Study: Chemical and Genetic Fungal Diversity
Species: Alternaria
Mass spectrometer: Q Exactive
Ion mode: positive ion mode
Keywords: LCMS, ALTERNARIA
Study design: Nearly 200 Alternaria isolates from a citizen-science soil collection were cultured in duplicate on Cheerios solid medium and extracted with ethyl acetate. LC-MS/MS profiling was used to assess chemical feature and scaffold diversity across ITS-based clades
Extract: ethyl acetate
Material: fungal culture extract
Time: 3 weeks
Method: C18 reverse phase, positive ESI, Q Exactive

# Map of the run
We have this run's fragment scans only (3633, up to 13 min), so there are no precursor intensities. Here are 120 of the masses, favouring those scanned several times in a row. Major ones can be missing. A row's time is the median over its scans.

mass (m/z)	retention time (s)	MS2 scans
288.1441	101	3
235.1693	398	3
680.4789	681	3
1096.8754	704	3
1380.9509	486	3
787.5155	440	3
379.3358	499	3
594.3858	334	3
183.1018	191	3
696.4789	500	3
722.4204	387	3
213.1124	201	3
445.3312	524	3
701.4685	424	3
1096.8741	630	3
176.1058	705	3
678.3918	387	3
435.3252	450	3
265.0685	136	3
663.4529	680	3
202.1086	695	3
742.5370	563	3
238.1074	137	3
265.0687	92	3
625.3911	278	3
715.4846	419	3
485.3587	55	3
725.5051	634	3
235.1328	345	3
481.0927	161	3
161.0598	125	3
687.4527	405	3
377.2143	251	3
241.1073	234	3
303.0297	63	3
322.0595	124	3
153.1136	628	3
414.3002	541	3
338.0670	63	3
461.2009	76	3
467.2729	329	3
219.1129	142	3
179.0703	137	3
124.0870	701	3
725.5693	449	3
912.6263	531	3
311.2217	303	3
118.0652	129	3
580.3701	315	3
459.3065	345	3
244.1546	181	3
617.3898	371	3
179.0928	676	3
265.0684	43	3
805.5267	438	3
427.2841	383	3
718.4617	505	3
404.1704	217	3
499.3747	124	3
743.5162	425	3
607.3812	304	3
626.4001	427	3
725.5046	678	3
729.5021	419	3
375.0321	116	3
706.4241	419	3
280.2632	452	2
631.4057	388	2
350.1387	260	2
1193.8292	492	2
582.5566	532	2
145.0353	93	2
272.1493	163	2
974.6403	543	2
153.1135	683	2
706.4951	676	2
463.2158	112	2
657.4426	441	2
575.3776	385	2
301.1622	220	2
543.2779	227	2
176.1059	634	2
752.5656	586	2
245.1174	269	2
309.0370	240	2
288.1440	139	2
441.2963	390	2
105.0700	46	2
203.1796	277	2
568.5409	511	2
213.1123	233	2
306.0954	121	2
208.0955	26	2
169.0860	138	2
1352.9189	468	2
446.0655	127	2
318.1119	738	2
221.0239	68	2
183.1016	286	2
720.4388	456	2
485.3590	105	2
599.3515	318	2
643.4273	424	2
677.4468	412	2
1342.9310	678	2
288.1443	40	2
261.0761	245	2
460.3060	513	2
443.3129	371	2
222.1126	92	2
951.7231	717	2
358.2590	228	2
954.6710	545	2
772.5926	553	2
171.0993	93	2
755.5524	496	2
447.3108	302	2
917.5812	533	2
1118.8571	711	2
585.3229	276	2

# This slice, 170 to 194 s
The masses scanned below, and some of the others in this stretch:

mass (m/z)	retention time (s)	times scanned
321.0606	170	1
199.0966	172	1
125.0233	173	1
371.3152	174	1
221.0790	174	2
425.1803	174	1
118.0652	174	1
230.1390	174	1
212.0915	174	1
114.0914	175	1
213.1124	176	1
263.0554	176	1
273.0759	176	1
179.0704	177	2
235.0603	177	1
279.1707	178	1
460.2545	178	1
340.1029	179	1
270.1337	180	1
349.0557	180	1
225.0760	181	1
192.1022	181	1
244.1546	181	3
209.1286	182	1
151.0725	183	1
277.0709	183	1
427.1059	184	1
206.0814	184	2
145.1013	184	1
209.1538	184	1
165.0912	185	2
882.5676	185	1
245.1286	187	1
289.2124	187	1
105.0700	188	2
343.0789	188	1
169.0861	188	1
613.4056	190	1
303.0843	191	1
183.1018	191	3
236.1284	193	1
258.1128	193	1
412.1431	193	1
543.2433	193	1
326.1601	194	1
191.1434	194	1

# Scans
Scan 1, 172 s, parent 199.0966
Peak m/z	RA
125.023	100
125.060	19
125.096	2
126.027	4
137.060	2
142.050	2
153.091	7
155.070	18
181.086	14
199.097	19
Ion formula C10H15O4+; adduct and structure open. Class: Pyrans.
Peak formulas, by exact mass:
199.097 = C10H15O4+ precursor
181.086 = C10H13O3+ loss of H2O
155.070 = C8H11O3+ loss of C2H4O
153.091 = C9H13O2+ loss of CH2O2
125.060 = C7H9O2+ loss of C3H6O2
125.023 = C6H5O3+ loss of C4H10O

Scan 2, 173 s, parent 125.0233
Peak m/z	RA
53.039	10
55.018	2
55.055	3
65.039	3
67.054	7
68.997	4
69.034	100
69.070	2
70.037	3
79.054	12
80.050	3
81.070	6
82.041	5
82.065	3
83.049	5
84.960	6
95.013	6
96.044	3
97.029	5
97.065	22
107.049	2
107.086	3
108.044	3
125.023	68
Ion formula C6H5O3+; adduct and structure open. Possibly formed in the source.
Peak formulas, by exact mass:
125.023 = C6H5O3+ precursor
97.029 = C5H5O2+ loss of CO
95.013 = C5H3O2+ loss of CH2O
69.034 = C4H5O+ loss of C2O2
53.039 = C4H5+ loss of C2O3

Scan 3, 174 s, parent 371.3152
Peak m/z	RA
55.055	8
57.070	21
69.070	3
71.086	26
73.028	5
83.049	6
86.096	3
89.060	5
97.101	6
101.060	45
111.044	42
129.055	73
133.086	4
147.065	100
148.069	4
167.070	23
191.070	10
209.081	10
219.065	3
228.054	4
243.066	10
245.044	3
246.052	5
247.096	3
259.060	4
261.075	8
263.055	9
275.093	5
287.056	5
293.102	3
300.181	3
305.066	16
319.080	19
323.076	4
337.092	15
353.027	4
[M+H]+ of C22H42O4. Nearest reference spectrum Di(2-ethylhexyl) adipate, CCCCC(CC)COC(=O)CCCCC(=O)OCC(CC)CCCC; the fit is partial, so an isomer is as likely. Belongs to Lipids and lipid-like molecules > Fatty Acyls.
Peak formulas, by exact mass:
147.065 = C6H11O4+
129.055 = C6H9O3+
111.044 = C6H7O2+
101.060 = C5H9O2+
71.086 = C5H11+
69.070 = C5H9+
57.070 = C4H9+
55.055 = C4H7+

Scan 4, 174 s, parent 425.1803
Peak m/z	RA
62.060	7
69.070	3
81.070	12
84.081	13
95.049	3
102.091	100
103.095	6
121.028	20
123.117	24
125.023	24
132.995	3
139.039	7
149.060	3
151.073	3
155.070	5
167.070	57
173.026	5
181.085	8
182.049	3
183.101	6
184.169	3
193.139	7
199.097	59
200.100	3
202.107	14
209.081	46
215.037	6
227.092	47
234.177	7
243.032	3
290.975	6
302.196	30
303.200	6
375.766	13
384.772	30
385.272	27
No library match. Formula: undetermined. Small ions: 139.039 C7H7O3+, 125.023 C6H5O3+, 123.117 C9H15+, 102.091 C5H12NO+, 84.081 C5H10N+, 81.070 C6H9+, 62.060 C2H8NO+.

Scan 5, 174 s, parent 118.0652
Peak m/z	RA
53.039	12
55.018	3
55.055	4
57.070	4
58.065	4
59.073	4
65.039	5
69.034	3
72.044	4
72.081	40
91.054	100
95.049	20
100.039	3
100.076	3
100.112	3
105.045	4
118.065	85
Ion formula C8H8N+; adduct and structure open.
Peak formulas, by exact mass:
118.065 = C8H8N+ precursor
91.054 = C7H7+ loss of HCN
65.039 = C5H5+ loss of C3H3N
53.039 = C4H5+ loss of C4H3N

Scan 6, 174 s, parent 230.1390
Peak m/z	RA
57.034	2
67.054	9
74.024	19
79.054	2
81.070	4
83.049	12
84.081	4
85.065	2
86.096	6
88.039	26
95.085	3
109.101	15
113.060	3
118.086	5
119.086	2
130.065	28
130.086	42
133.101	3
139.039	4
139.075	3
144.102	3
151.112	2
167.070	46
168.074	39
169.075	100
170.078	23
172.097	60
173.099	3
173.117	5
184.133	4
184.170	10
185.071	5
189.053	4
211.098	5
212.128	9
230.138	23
Best ion formula, uncertain: C11H20NO4+.
Peak formulas, by exact mass:
230.138 = C11H20NO4+ precursor
212.128 = C11H18NO3+ loss of H2O
184.133 = C10H18NO2+ loss of CH2O2
173.117 = C9H17O3+ loss of C2H3NO
172.097 = C8H14NO3+ loss of C3H6O
167.070 = C9H11O3+
130.086 = C6H12NO2+
130.065 = C9H8N+
118.086 = C5H12NO2+
109.101 = C8H13+
88.039 = C3H6NO2+
86.096 = C5H12N+
84.081 = C5H10N+
83.049 = C5H7O+
74.024 = C2H4NO2+
67.054 = C5H7+

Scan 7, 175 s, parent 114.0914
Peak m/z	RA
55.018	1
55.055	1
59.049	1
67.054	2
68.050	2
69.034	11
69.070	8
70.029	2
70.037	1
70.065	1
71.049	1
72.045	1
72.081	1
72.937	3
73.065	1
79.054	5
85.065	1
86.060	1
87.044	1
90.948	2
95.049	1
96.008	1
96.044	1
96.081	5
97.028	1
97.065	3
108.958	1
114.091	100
Ion formula C6H12NO+; adduct and structure open.
Peak formulas, by exact mass:
114.091 = C6H12NO+ precursor
97.065 = C6H9O+ loss of NH3
96.081 = C6H10N+ loss of H2O
86.060 = C4H8NO+ loss of C2H4
85.065 = C5H9O+ loss of CH3N
79.054 = C6H7+ loss of H2O + NH3
73.065 = C4H9O+ loss of C2H3N
72.081 = C4H10N+ loss of C2H2O
72.045 = C3H6NO+ loss of C3H6
71.049 = C4H7O+ loss of C2H5N
70.065 = C4H8N+ loss of C2H4O
70.029 = C3H4NO+ loss of C3H8
69.070 = C5H9+ loss of CH3NO
69.034 = C4H5O+ loss of C2H7N
68.050 = C4H6N+ loss of C2H6O
67.054 = C5H7+ loss of CH5NO
59.049 = C3H7O+ loss of C3H5N
55.055 = C4H7+ loss of C2H5NO
55.018 = C3H3O+ loss of C3H9N

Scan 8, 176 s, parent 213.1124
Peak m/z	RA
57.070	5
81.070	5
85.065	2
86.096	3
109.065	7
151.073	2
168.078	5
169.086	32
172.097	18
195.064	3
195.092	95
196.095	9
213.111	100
Ion formula C11H17O4+; adduct and structure open. This scan alone may not settle the call.

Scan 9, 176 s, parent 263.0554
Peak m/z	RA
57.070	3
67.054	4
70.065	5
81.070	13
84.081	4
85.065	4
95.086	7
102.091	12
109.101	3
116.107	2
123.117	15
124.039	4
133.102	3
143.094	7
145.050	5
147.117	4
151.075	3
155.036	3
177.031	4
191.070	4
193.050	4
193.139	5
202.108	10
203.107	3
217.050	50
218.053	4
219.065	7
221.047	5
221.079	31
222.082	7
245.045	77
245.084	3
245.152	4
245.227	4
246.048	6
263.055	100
Ion formula C13H11O6+; adduct and structure open.
Peak formulas, by exact mass:
263.055 = C13H11O6+ precursor
245.045 = C13H9O5+ loss of H2O
219.065 = C12H11O4+ loss of CO2
217.050 = C12H9O4+ loss of CH2O2
193.050 = C10H9O4+ loss of C3H2O2
191.070 = C11H11O3+ loss of C2O3
67.054 = C5H7+

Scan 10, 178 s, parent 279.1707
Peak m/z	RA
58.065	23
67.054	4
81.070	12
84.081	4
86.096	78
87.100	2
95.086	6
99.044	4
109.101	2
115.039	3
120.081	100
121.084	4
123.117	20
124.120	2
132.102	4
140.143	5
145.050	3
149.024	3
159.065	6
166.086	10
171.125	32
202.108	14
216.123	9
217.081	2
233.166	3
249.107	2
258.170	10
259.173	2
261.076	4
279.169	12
Ion C15H23N2O3+, likely [M+H]+ of C15H22N2O3; structure open. Class: Carboxylic acids and derivatives.
Peak formulas, by exact mass:
279.169 = C15H23N2O3+ precursor
166.086 = C9H12NO2+
140.143 = C9H18N+
123.117 = C9H15+
120.081 = C8H10N+
99.044 = C5H7O2+
95.086 = C7H11+
86.096 = C5H12N+
84.081 = C5H10N+
81.070 = C6H9+
58.065 = C3H8N+

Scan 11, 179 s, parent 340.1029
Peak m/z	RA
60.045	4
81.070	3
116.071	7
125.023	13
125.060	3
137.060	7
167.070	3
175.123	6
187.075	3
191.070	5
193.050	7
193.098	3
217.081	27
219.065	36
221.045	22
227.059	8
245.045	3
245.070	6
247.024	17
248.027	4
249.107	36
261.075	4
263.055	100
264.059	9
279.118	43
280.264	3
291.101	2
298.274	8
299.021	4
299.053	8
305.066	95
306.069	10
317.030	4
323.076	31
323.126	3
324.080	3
Ion C15H18NO8+, likely [M+NH4]+ of C15H14O8; structure open.
Peak formulas, by exact mass:
323.076 = C15H15O8+ loss of NH3
305.066 = C15H13O7+ loss of H2O + NH3
263.055 = C13H11O6+ loss of C2H7NO2
261.075 = C14H13O5+ loss of CH5NO3
247.024 = C12H7O6+
221.045 = C11H9O5+
219.065 = C12H11O4+
193.050 = C10H9O4+
191.070 = C11H11O3+
137.060 = C8H9O2+
125.023 = C6H5O3+

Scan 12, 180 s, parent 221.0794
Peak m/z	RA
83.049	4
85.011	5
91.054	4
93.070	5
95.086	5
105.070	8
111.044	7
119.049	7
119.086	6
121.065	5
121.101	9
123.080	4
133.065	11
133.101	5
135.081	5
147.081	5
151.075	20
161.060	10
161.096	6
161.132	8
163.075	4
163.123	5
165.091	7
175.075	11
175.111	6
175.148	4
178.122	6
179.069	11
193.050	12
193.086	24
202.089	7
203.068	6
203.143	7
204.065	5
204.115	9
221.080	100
Ion formula C12H13O4+; adduct and structure open.
Peak formulas, by exact mass:
221.080 = C12H13O4+ precursor
193.086 = C11H13O3+ loss of CO
193.050 = C10H9O4+ loss of C2H4
175.075 = C11H11O2+ loss of CH2O2
165.091 = C10H13O2+ loss of C2O2
163.075 = C10H11O2+ loss of C2H2O2
161.060 = C10H9O2+ loss of C2H4O2
151.075 = C9H11O2+ loss of C3H2O2
147.081 = C10H11O+ loss of C2H2O3
135.081 = C9H11O+ loss of C3H2O3
133.101 = C10H13+ loss of C2O4
133.065 = C9H9O+ loss of C3H4O3
123.080 = C8H11O+ loss of C4H2O3
121.101 = C9H13+ loss of C3O4
121.065 = C8H9O+
119.086 = C9H11+
119.049 = C8H7O+
111.044 = C6H7O2+
105.070 = C8H9+
93.070 = C7H9+
91.054 = C7H7+
83.049 = C5H7O+

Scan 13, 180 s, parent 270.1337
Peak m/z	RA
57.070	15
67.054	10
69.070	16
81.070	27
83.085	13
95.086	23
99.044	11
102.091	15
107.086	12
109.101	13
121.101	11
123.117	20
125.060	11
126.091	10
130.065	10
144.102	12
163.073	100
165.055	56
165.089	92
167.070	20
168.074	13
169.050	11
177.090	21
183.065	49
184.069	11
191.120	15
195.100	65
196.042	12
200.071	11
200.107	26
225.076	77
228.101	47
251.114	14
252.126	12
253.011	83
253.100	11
Ion formula C13H20NO5+; adduct and structure open. This scan alone may not settle the call.

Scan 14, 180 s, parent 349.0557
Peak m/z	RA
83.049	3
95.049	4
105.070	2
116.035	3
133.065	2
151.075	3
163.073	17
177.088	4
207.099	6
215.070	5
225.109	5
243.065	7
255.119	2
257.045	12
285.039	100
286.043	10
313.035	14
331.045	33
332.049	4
Ion formula C16H13O9+; adduct and structure open.
Peak formulas, by exact mass:
331.045 = C16H11O8+ loss of H2O
313.035 = C16H9O7+ loss of 2 H2O
285.039 = C15H9O6+ loss of CH2O2 + H2O
257.045 = C14H9O5+ loss of C2H4O4
243.065 = C14H11O4+
215.070 = C13H11O3+
95.049 = C6H7O+

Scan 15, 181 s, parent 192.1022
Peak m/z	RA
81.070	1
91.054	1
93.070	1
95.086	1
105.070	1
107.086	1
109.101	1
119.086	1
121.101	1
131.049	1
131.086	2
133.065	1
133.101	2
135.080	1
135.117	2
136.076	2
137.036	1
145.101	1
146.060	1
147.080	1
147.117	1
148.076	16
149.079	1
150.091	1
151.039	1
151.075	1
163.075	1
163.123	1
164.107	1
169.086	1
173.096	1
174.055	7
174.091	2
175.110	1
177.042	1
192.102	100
Ion formula C11H14NO2+; adduct and structure open.
Peak formulas, by exact mass:
192.102 = C11H14NO2+ precursor
174.091 = C11H12NO+ loss of H2O
164.107 = C10H14NO+ loss of CO
151.075 = C9H11O2+ loss of C2H3N
150.091 = C9H12NO+ loss of C2H2O
148.076 = C9H10NO+ loss of C2H4O
146.060 = C9H8NO+ loss of C2H6O
136.076 = C8H10NO+ loss of C3H4O
133.101 = C10H13+ loss of CHNO2
133.065 = C9H9O+ loss of C2H5NO
131.086 = C10H11+ loss of CH3NO2
131.049 = C9H7O+ loss of C2H7NO
121.101 = C9H13+ loss of C2HNO2
109.101 = C8H13+ loss of C3HNO2
107.086 = C8H11+ loss of C3H3NO2
105.070 = C8H9+ loss of C3H5NO2
95.086 = C7H11+ loss of C4H3NO2
93.070 = C7H9+ loss of C4H5NO2
91.054 = C7H7+
81.070 = C6H9+

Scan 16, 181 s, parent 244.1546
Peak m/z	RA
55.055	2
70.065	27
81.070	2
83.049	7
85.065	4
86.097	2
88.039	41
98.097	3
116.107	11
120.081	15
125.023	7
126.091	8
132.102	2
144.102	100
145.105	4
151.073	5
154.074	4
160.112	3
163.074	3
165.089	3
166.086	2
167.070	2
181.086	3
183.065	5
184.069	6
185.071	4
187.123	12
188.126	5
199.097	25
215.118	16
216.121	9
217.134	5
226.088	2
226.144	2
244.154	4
Ion formula C12H22NO4+; adduct and structure open. Class: Carboxylic acids and derivatives.
Peak formulas, by exact mass:
244.154 = C12H22NO4+ precursor
199.097 = C10H15O4+ loss of C2H7N
144.102 = C7H14NO2+
126.091 = C7H12NO+
125.023 = C6H5O3+
120.081 = C8H10N+
116.107 = C6H14NO+
88.039 = C3H6NO2+
83.049 = C5H7O+
70.065 = C4H8N+

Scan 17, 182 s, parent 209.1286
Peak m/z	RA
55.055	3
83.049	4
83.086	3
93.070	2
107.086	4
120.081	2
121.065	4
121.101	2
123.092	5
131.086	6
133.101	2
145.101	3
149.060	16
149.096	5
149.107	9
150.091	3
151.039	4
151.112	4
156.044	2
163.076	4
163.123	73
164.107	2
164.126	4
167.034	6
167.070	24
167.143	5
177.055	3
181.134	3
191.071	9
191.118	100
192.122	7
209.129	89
Ion formula C11H17N2O2+; adduct and structure open.
Peak formulas, by exact mass:
209.129 = C11H17N2O2+ precursor
191.118 = C11H15N2O+ loss of H2O
163.123 = C10H15N2+ loss of CH2O2
149.107 = C9H13N2+ loss of C2H4O2
149.096 = C10H13O+ loss of CH4N2O
149.060 = C9H9O2+ loss of C2H8N2
131.086 = C10H11+ loss of CH6N2O2
123.092 = C7H11N2+ loss of C4H6O2
121.065 = C8H9O+ loss of C3H8N2O

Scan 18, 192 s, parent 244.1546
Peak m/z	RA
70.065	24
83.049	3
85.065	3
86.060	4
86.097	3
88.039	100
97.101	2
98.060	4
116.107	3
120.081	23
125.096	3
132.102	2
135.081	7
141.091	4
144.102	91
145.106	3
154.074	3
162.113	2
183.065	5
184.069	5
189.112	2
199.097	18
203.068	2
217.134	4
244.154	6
Ion formula C12H22NO4+; adduct and structure open. Class: Carboxylic acids and derivatives.
Peak formulas, by exact mass:
244.154 = C12H22NO4+ precursor
199.097 = C10H15O4+ loss of C2H7N
144.102 = C7H14NO2+
135.081 = C9H11O+
120.081 = C8H10N+
98.060 = C5H8NO+
88.039 = C3H6NO2+
86.060 = C4H8NO+
70.065 = C4H8N+

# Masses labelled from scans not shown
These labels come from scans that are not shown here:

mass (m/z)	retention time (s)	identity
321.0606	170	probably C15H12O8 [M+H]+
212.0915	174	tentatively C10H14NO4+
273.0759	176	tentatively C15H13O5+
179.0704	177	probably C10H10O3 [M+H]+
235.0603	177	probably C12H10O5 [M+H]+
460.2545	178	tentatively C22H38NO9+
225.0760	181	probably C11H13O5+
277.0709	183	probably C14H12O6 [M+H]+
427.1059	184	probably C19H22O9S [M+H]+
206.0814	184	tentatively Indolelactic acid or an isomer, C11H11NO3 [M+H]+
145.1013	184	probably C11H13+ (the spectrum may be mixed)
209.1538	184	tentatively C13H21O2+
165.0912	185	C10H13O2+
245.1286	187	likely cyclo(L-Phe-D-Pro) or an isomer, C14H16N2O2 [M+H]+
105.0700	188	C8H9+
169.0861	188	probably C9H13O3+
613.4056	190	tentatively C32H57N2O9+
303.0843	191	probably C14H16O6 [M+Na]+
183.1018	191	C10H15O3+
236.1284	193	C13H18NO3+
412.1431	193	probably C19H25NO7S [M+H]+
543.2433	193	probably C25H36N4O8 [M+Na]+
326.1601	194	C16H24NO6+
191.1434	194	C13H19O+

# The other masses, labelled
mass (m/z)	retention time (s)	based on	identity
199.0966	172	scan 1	C10H15O4+
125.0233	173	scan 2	probably C6H5O3+
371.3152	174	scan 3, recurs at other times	tentatively Di(2-ethylhexyl) adipate or an isomer, C22H42O4 [M+H]+, usually a lab contaminant (perhaps background, or a peak's tail)
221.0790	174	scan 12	C12H13O4+
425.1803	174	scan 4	unlabelled
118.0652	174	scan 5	C8H8N+
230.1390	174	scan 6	tentatively C11H20NO4+
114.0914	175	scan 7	C6H12NO+
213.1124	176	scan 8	probably C11H17O4+
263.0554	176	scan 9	C13H11O6+
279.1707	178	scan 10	probably C15H22N2O3 [M+H]+
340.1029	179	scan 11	probably C15H14O8 [M+NH4]+
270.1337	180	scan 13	probably C13H20NO5+
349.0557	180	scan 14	C16H13O9+
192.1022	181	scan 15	C11H14NO2+
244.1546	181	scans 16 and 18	C12H22NO4+
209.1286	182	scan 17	C11H17N2O2+
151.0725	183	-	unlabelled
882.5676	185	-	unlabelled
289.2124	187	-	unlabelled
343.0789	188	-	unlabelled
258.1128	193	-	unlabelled